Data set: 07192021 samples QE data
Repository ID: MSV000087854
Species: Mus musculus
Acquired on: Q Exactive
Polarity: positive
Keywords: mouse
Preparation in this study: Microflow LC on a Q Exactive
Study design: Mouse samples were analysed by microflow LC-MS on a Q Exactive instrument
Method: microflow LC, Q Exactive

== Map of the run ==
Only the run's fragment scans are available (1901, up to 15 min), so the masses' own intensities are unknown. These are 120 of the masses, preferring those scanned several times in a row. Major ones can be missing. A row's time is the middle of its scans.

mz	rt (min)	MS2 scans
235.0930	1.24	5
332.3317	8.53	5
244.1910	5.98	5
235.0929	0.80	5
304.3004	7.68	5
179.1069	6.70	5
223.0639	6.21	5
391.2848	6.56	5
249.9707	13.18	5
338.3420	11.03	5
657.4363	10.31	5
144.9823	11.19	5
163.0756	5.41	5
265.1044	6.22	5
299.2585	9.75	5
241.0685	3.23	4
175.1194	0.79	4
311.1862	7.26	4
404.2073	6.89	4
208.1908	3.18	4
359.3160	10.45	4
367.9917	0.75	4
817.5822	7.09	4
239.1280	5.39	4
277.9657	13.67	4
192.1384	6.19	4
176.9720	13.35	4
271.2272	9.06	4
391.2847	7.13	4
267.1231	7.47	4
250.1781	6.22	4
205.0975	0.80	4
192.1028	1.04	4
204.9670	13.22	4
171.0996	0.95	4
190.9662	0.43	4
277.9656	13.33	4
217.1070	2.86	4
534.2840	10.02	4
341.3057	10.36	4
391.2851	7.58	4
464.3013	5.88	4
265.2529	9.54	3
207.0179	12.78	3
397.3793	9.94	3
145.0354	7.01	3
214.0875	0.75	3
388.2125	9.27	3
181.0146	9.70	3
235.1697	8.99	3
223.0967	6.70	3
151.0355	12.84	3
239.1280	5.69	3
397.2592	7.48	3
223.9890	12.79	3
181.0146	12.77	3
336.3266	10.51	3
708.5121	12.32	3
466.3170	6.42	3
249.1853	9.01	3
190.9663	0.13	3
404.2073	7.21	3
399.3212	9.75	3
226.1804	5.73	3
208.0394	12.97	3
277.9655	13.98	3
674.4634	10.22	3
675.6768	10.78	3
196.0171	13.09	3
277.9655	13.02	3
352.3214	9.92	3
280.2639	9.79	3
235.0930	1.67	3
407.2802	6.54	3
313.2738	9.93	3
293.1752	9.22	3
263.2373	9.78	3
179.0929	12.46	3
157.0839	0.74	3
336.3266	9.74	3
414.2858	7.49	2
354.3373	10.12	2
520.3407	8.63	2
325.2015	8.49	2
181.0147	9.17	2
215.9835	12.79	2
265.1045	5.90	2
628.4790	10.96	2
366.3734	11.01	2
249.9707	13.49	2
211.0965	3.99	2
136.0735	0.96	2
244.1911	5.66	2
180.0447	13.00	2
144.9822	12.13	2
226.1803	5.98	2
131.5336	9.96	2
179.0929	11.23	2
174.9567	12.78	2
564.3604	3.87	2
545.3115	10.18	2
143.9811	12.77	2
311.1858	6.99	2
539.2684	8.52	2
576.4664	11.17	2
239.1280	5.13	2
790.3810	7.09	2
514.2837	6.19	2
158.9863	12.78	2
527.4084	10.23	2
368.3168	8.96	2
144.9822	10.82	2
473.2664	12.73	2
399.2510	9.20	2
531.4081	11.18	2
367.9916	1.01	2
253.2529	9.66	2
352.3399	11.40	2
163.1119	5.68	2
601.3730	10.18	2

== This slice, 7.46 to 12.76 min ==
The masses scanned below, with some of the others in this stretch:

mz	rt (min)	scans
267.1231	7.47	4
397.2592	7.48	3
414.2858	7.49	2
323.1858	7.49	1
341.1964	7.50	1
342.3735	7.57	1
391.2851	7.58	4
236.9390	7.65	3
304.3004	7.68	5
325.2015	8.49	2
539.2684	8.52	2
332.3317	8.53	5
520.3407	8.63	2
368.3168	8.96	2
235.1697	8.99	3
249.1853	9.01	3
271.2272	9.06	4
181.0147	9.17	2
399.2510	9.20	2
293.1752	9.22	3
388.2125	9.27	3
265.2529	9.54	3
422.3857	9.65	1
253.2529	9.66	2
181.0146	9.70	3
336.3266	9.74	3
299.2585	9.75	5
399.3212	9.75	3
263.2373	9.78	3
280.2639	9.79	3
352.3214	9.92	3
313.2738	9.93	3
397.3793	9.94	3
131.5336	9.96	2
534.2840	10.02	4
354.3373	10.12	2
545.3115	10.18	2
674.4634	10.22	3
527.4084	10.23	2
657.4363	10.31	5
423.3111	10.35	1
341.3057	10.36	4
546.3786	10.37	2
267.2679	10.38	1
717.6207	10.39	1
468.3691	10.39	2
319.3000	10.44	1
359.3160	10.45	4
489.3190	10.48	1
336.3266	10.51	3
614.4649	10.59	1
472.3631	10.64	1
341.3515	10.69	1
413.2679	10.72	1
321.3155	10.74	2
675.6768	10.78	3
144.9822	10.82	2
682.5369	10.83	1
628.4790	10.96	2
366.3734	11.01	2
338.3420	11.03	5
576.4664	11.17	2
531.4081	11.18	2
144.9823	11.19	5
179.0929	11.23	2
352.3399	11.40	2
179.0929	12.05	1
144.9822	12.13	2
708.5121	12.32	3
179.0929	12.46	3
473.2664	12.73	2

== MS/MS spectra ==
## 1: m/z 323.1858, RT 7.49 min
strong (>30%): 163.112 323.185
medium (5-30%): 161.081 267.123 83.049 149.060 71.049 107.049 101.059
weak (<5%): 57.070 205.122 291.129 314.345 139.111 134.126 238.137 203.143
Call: Ion formula probably C18H27O5+. (p = 0.60).
Annotated peaks:
57.070 C4H9+
71.049 C4H7O+
83.049 C5H7O+
101.059 C5H9O2+
107.049 C7H7O+
149.060 C9H9O2+
161.081 C7H13O4+
163.112 C11H15O+
267.123 C14H19O5+ loss of C4H8
323.185 C18H27O5+ (precursor)
Chance of each structure for C18H26O5 [M+H]+:
CC(C)(C)c1cc(CCC(=O)OCC2(CO)COC2)ccc1O (in silico) (14%)
none of these (86%)

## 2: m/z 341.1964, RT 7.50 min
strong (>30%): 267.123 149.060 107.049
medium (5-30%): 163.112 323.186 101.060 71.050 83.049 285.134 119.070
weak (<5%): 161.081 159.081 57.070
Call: The ion is C18H29O6+. (p = 1.00). Class: Benzene and substituted derivatives.
Annotated peaks:
71.050 C4H7O+
83.049 C5H7O+
101.060 C5H9O2+
107.049 C7H7O+
119.070 C5H11O3+
149.060 C9H9O2+
161.081 C7H13O4+
163.112 C11H15O+
267.123 C14H19O5+ loss of C4H10O
285.134 C14H21O6+ loss of C4H8
323.186 C18H27O5+ loss of H2O

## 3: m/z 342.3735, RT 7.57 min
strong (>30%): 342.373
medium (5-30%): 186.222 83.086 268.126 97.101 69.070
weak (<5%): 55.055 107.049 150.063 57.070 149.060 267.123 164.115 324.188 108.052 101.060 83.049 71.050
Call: The ion is C22H48NO+. (p = 0.99).
Annotated peaks:
55.055 C4H7+
57.070 C4H9+
69.070 C5H9+
83.086 C6H11+
97.101 C7H13+
186.222 C12H28N+
342.373 C22H48NO+ (precursor)

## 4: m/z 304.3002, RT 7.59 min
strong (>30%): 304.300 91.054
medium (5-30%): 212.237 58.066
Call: [M]+ of C21H38N: Benzododecinium, CCCCCCCCCCCC[N+](C)(C)Cc1ccccc1, or an isomer much like it. (p = 0.97). Class: Benzene and substituted derivatives.
Annotated peaks:
58.066 C3H8N+
91.054 C7H7+
212.237 C14H30N+ loss of C7H8
304.300 C21H38N+ (precursor)

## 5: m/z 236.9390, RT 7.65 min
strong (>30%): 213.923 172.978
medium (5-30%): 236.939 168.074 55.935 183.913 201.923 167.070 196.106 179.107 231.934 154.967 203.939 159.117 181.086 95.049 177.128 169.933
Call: Reads as iron adduct ion (FeC4H7NO5S+). (p = 0.72)

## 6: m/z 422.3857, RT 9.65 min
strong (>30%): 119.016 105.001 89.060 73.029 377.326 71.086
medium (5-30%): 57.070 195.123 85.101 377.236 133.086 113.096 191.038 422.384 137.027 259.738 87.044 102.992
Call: Fragments with one fitting formula: 113.096 C7H13O+, 89.060 C4H9O2+, 87.044 C4H7O2+, 85.101 C6H13+, 73.029 C3H5O2+, 71.086 C5H11+, 57.070 C4H9+. Commonly read as 89.060 (polyethylene glycol unit), though other structures fit.

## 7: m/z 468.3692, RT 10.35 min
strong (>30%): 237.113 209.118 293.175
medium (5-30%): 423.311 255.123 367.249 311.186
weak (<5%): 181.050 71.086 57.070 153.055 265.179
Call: Level 4: C27H50NO5+.
Annotated peaks:
209.118 C12H17O3+
237.113 C13H17O4+
255.123 C13H19O5+
311.186 C17H27O5+
367.249 C21H35O5+
423.311 C25H43O5+ loss of C2H7N

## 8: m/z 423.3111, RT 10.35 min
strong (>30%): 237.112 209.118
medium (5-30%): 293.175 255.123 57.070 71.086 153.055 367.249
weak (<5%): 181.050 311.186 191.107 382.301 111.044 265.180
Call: The ion is C25H43O5+. (p = 0.93).
Annotated peaks:
57.070 C4H9+
71.086 C5H11+
153.055 C8H9O3+
181.050 C9H9O4+
209.118 C12H17O3+
237.112 C13H17O4+
255.123 C13H19O5+
293.175 C17H25O4+
311.186 C17H27O5+
367.249 C21H35O5+ loss of C4H8

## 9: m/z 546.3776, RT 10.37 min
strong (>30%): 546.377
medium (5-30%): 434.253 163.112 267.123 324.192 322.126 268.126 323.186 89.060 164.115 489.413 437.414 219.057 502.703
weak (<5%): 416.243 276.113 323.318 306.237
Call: Fragments with one fitting formula: 163.112 C11H15O+, 89.060 C4H9O2+. Commonly read as 89.060 (polyethylene glycol unit), though other structures fit.

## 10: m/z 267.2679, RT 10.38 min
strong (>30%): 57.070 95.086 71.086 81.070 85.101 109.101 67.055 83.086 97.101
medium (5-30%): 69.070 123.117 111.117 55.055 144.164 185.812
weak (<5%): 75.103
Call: The ion is C18H35O+. (p = 1.00). Class: Fatty Acyls.
Annotated peaks:
55.055 C4H7+
57.070 C4H9+
67.055 C5H7+
69.070 C5H9+
71.086 C5H11+
81.070 C6H9+
83.086 C6H11+
85.101 C6H13+
95.086 C7H11+
97.101 C7H13+
109.101 C8H13+
111.117 C8H15+
123.117 C9H15+

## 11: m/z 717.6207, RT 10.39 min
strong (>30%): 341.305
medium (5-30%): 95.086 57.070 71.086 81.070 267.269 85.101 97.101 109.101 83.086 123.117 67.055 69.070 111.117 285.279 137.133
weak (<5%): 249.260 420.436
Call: The ion is C42H85O8+. (p = 1.00). Class: Glycerolipids.
Annotated peaks:
57.070 C4H9+
67.055 C5H7+
69.070 C5H9+
71.086 C5H11+
81.070 C6H9+
83.086 C6H11+
85.101 C6H13+
95.086 C7H11+
97.101 C7H13+
109.101 C8H13+
111.117 C8H15+
123.117 C9H15+
137.133 C10H17+
267.269 C18H35O+
285.279 C18H37O2+
341.305 C21H41O3+

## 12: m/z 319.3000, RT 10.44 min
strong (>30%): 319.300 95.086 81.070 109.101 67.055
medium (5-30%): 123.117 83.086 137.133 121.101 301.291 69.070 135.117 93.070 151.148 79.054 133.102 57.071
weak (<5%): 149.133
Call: The ion is C22H39O+. (p = 1.00). Class: Fatty Acyls.
Annotated peaks:
57.071 C4H9+
67.055 C5H7+
69.070 C5H9+
79.054 C6H7+
81.070 C6H9+
83.086 C6H11+
93.070 C7H9+
95.086 C7H11+
109.101 C8H13+
121.101 C9H13+
123.117 C9H15+
133.102 C10H13+
135.117 C10H15+
137.133 C10H17+
149.133 C11H17+
151.148 C11H19+
301.291 C22H37+ loss of H2O
319.300 C22H39O+ (precursor)

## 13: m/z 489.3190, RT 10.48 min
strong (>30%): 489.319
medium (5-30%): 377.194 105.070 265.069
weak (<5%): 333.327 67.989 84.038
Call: Ion formula probably C27H46NaO6+. (p = 0.73).
Annotated peaks:
67.989 C3O2+•
105.070 C8H9+
265.069 C11H14NaO6+
377.194 C19H30NaO6+
489.319 C27H46NaO6+ (precursor)

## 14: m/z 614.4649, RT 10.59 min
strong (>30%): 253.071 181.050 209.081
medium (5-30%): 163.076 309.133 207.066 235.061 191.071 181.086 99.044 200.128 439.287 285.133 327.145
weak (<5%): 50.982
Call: Ion formula probably C34H64NO8+. (p = 0.53).
Annotated peaks:
99.044 C5H7O2+
163.076 C10H11O2+
181.050 C9H9O4+
181.086 C10H13O3+
191.071 C11H11O3+
200.128 C10H18NO3+
207.066 C11H11O4+
209.081 C11H13O4+
235.061 C12H11O5+
253.071 C12H13O6+
285.133 C14H21O6+
309.133 C16H21O6+
327.145 C16H23O7+
Chance of each structure for C34H60O8 [M+NH4]+:
CCCCC(CC)COC(=O)C1CC(C(=O)OCC(CC)CCCC)C(C(=O)OCC(CC)CCCC)CC1C(=O)O (7%)
4,5-bis(dodecoxycarbonyl)cyclohexane-1,2-dicarboxylic acid, CCCCCCCCCCCCOC(=O)C1CC(C(=O)O)C(C(=O)O)CC1C(=O)OCCCCCCCCCCCC (4%)
CC(C)CCCOC(=O)C1CC(C(=O)OCCCC(C)C)C(C(=O)OCCCC(C)C)CC1C(=O)OCCCC(C)C (3%)
CC(C)CCCCCCCCCOC(=O)C1CC(C(=O)O)C(C(=O)O)CC1C(=O)OCCCCCCCCCC(C)C (3%)
none of these (83%)

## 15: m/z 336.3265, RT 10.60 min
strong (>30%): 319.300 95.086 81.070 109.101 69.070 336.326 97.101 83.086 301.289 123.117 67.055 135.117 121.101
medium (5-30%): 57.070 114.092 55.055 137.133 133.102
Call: Likely formula C22H41NO ([M+H]+, ion C22H42NO+). (p = 0.93).
Annotated peaks:
55.055 C4H7+
57.070 C4H9+
67.055 C5H7+
69.070 C5H9+
81.070 C6H9+
83.086 C6H11+
95.086 C7H11+
97.101 C7H13+
109.101 C8H13+
114.092 C6H12NO+
121.101 C9H13+
123.117 C9H15+
133.102 C10H13+
135.117 C10H15+
137.133 C10H17+
301.289 C22H37+ loss of H2O + NH3
319.300 C22H39O+ loss of NH3
336.326 C22H42NO+ (precursor)

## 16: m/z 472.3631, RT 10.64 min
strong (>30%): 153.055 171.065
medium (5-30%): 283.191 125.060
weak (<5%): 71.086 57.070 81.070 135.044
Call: Likely formula C26H46O6 ([M+NH4]+, ion C26H50NO6+). (p = 0.93).
Annotated peaks:
71.086 C5H11+
125.060 C7H9O2+
153.055 C8H9O3+
171.065 C8H11O4+
283.191 C16H27O4+

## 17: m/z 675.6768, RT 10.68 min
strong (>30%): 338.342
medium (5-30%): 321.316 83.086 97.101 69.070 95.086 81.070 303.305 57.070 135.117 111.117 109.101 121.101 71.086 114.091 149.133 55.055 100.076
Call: The ion is C44H87N2O2+. (p = 0.99). Class: Fatty Acyls.
Annotated peaks:
55.055 C4H7+
57.070 C4H9+
69.070 C5H9+
71.086 C5H11+
81.070 C6H9+
83.086 C6H11+
95.086 C7H11+
97.101 C7H13+
100.076 C5H10NO+
109.101 C8H13+
111.117 C8H15+
114.091 C6H12NO+
121.101 C9H13+
135.117 C10H15+
149.133 C11H17+
303.305 C22H39+
321.316 C22H41O+
338.342 C22H44NO+

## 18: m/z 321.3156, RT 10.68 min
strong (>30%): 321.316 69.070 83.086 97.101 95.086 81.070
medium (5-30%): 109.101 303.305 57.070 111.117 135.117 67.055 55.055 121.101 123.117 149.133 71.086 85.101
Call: The ion is C22H41O+. (p = 1.00). Class: Fatty Acyls.
Annotated peaks:
55.055 C4H7+
57.070 C4H9+
67.055 C5H7+
69.070 C5H9+
71.086 C5H11+
81.070 C6H9+
83.086 C6H11+
85.101 C6H13+
95.086 C7H11+
97.101 C7H13+
109.101 C8H13+
111.117 C8H15+
121.101 C9H13+
123.117 C9H15+
135.117 C10H15+
149.133 C11H17+
303.305 C22H39+ loss of H2O
321.316 C22H41O+ (precursor)

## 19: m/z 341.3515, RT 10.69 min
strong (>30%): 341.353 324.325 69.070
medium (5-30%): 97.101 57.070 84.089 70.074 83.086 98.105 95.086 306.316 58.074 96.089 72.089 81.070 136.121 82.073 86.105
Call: Losses from the precursor: NH3 to 324.325. Fragments with one fitting formula: 97.101 C7H13+, 95.086 C7H11+, 83.086 C6H11+, 81.070 C6H9+, 69.070 C5H9+, 57.070 C4H9+.

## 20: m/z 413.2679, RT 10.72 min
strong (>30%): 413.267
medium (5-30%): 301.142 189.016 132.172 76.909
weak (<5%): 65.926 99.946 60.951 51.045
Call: [M+Na]+ of C24H38O4; a weak lead is Dioctyl Phthalate, CCCCCCCCOC(=O)c1ccccc1C(=O)OCCCCCCCC or something close to it. (p = 0.52). Class: Benzene and substituted derivatives. A better scan would help confirm this.
Annotated peaks:
189.016 C8H6NaO4+
301.142 C16H22NaO4+
413.267 C24H38NaO4+ (precursor)

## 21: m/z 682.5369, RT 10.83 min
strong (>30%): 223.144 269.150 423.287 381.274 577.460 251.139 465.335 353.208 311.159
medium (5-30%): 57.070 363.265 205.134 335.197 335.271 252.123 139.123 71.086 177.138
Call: Fragments with one fitting formula: 139.123 C8H15N2+, 71.086 C5H11+, 57.070 C4H9+.

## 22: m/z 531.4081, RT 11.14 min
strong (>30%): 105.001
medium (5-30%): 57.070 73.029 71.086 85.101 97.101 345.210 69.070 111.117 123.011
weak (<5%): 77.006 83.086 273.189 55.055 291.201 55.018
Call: Level 3: C30H58O5S | [M+H]+ | O(CCCCCCCCCCCC)C(=O)CCSCCC(=O)OCCCCCCC(O)CCCCC or isomer The spectrum does not place double bonds or branches. Belongs to Carboxylic acids and derivatives.
Annotated peaks:
71.086 C5H11+
73.029 C3H5O2+
77.006 C2H5OS+
83.086 C6H11+
85.101 C6H13+
97.101 C7H13+
105.001 C3H5O2S+
111.117 C8H15+
123.011 C3H7O3S+
273.189 C15H29O2S+
345.210 C18H33O4S+

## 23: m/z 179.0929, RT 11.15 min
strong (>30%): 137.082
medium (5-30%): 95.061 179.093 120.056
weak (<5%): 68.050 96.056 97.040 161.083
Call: The ion is C8H11N4O+. (p = 1.00).
Annotated peaks:
95.061 C5H7N2+ loss of C3H4N2O
120.056 C6H6N3+ loss of C2H5NO
137.082 C6H9N4+ loss of C2H2O
179.093 C8H11N4O+ (precursor)

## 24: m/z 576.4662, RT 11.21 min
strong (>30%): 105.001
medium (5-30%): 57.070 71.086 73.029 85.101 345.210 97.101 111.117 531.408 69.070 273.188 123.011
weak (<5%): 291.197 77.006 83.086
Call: Likely formula C32H62O5S ([M+NH4]+, ion C32H66NO5S+). (p = 0.91). Class: Carboxylic acids and derivatives.
Annotated peaks:
57.070 C4H9+
69.070 C5H9+
71.086 C5H11+
73.029 C3H5O2+
77.006 C2H5OS+
85.101 C6H13+
97.101 C7H13+
105.001 C3H5O2S+
111.117 C8H15+
123.011 C3H7O3S+
273.188 C15H29O2S+
531.408 C30H59O5S+ loss of C2H7N
Chance of each structure for C32H62O5S [M+NH4]+:
CCCCCCCCCCCCCCOC(=O)CCS(=O)CCC(=O)OCCCCCCCCCCCC (in silico) (20%)
none of these (80%)

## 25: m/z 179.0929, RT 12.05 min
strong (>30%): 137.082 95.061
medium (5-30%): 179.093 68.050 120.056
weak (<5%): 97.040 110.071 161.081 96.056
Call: The ion is C8H11N4O+. (p = 1.00).
Annotated peaks:
68.050 C4H6N+
95.061 C5H7N2+ loss of C3H4N2O
97.040 C4H5N2O+ loss of C4H6N2
120.056 C6H6N3+ loss of C2H5NO
137.082 C6H9N4+ loss of C2H2O
179.093 C8H11N4O+ (precursor)

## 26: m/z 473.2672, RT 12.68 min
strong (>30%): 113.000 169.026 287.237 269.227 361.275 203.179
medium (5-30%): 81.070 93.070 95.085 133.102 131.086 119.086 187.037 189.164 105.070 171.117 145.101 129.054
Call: Likely formula C24H41O7P ([M+H]+, ion C24H42O7P+). (p = 0.96). Class: Glycerophospholipids.
Annotated peaks:
81.070 C6H9+
93.070 C7H9+
95.085 C7H11+
105.070 C8H9+
113.000 CH6O4P+
119.086 C9H11+
129.054 C6H9O3+
131.086 C10H11+
133.102 C10H13+
145.101 C11H13+
169.026 C4H10O5P+
171.117 C13H15+
187.037 C4H12O6P+
189.164 C14H21+
203.179 C15H23+
269.227 C20H29+
287.237 C20H31O+
361.275 C23H37O3+
Chance of each structure for C24H41O7P [M+H]+:
CCCCCC=CCC=CCC=CCC=CCCCC(=O)OCC(O)COP(=O)(O)OC (in silico) (14%)
CCCCCC=CCC=CCC=CCC=CCCCC(=O)OC(CO)COP(=O)(O)OC (in silico) (8%)
none of these (78%)

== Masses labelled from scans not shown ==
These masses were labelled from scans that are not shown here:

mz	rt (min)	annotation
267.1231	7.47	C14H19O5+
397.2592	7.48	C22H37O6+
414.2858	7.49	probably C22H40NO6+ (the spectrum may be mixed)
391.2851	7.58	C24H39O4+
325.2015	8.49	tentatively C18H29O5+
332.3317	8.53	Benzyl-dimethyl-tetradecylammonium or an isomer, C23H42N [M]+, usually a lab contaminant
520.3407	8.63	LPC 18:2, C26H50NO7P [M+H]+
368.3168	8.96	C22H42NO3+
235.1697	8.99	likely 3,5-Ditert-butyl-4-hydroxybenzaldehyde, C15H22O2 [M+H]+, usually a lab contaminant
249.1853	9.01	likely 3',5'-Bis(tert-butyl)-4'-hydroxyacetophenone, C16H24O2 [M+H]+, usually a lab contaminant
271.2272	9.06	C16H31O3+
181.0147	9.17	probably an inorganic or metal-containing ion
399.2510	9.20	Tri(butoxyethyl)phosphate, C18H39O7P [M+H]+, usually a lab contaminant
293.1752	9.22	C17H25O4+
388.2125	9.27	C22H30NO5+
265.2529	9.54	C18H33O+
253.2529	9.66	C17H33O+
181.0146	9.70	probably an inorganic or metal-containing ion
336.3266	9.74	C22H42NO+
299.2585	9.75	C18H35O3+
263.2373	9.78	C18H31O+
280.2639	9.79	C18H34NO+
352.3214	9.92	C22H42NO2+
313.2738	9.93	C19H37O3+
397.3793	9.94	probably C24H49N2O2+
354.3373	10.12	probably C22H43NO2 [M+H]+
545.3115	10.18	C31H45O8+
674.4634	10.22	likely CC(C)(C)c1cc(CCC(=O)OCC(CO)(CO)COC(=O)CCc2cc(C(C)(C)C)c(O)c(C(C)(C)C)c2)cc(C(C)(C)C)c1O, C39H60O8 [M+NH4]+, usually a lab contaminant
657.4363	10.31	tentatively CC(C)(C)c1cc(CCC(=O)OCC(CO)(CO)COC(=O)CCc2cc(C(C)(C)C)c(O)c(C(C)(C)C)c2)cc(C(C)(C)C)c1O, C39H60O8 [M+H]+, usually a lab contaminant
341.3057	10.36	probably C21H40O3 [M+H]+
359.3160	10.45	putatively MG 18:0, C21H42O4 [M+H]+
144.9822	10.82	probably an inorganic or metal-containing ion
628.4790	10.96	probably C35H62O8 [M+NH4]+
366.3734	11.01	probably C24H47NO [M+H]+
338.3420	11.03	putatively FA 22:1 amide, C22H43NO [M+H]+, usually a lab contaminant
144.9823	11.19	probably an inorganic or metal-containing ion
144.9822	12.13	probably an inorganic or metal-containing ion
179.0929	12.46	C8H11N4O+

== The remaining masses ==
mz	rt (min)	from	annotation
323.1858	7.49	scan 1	tentatively C18H27O5+
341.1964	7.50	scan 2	C18H29O6+
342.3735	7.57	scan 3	C22H48NO+
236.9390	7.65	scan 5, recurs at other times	probably an iron adduct ion (perhaps background, or a peak's tail)
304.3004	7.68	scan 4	Benzododecinium or an isomer, C21H38N [M]+, usually a lab contaminant
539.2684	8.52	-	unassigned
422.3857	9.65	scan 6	unassigned
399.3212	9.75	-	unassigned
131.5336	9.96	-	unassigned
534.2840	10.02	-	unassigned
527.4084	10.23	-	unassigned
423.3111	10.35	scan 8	C25H43O5+
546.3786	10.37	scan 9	unassigned
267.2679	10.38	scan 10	C18H35O+
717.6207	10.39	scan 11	C42H85O8+
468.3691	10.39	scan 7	C27H50NO5+
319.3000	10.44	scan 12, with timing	probably [M+H-NH3]+ of the molecule that gives 336.3266 (C22H41NO)
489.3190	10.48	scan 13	tentatively C27H46NaO6+
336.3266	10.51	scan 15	probably C22H41NO [M+H]+
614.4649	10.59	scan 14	tentatively C34H64NO8+
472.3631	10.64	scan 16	probably C26H46O6 [M+NH4]+
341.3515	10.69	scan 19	unassigned
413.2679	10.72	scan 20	tentatively Dioctyl Phthalate or an isomer, C24H38O4 [M+Na]+, usually a lab contaminant
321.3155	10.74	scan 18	C22H41O+
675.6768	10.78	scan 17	C44H87N2O2+
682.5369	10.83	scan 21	unassigned
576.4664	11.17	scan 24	probably C32H62O5S [M+NH4]+
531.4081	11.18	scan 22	tentatively CCCCCCCCCCCCOC(=O)CCSCCC(=O)OCCCCCCC(O)CCCCC or an isomer, C30H58O5S [M+H]+, usually a lab contaminant
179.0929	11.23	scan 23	C8H11N4O+
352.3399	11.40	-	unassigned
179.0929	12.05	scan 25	C8H11N4O+
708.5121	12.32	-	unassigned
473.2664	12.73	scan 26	probably C24H41O7P [M+H]+

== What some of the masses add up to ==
- At 10.51 min, 2 masses probably come from one molecule, C22H41NO: 336.3266 [M+H]+ and 319.3000 [M+H-NH3]+.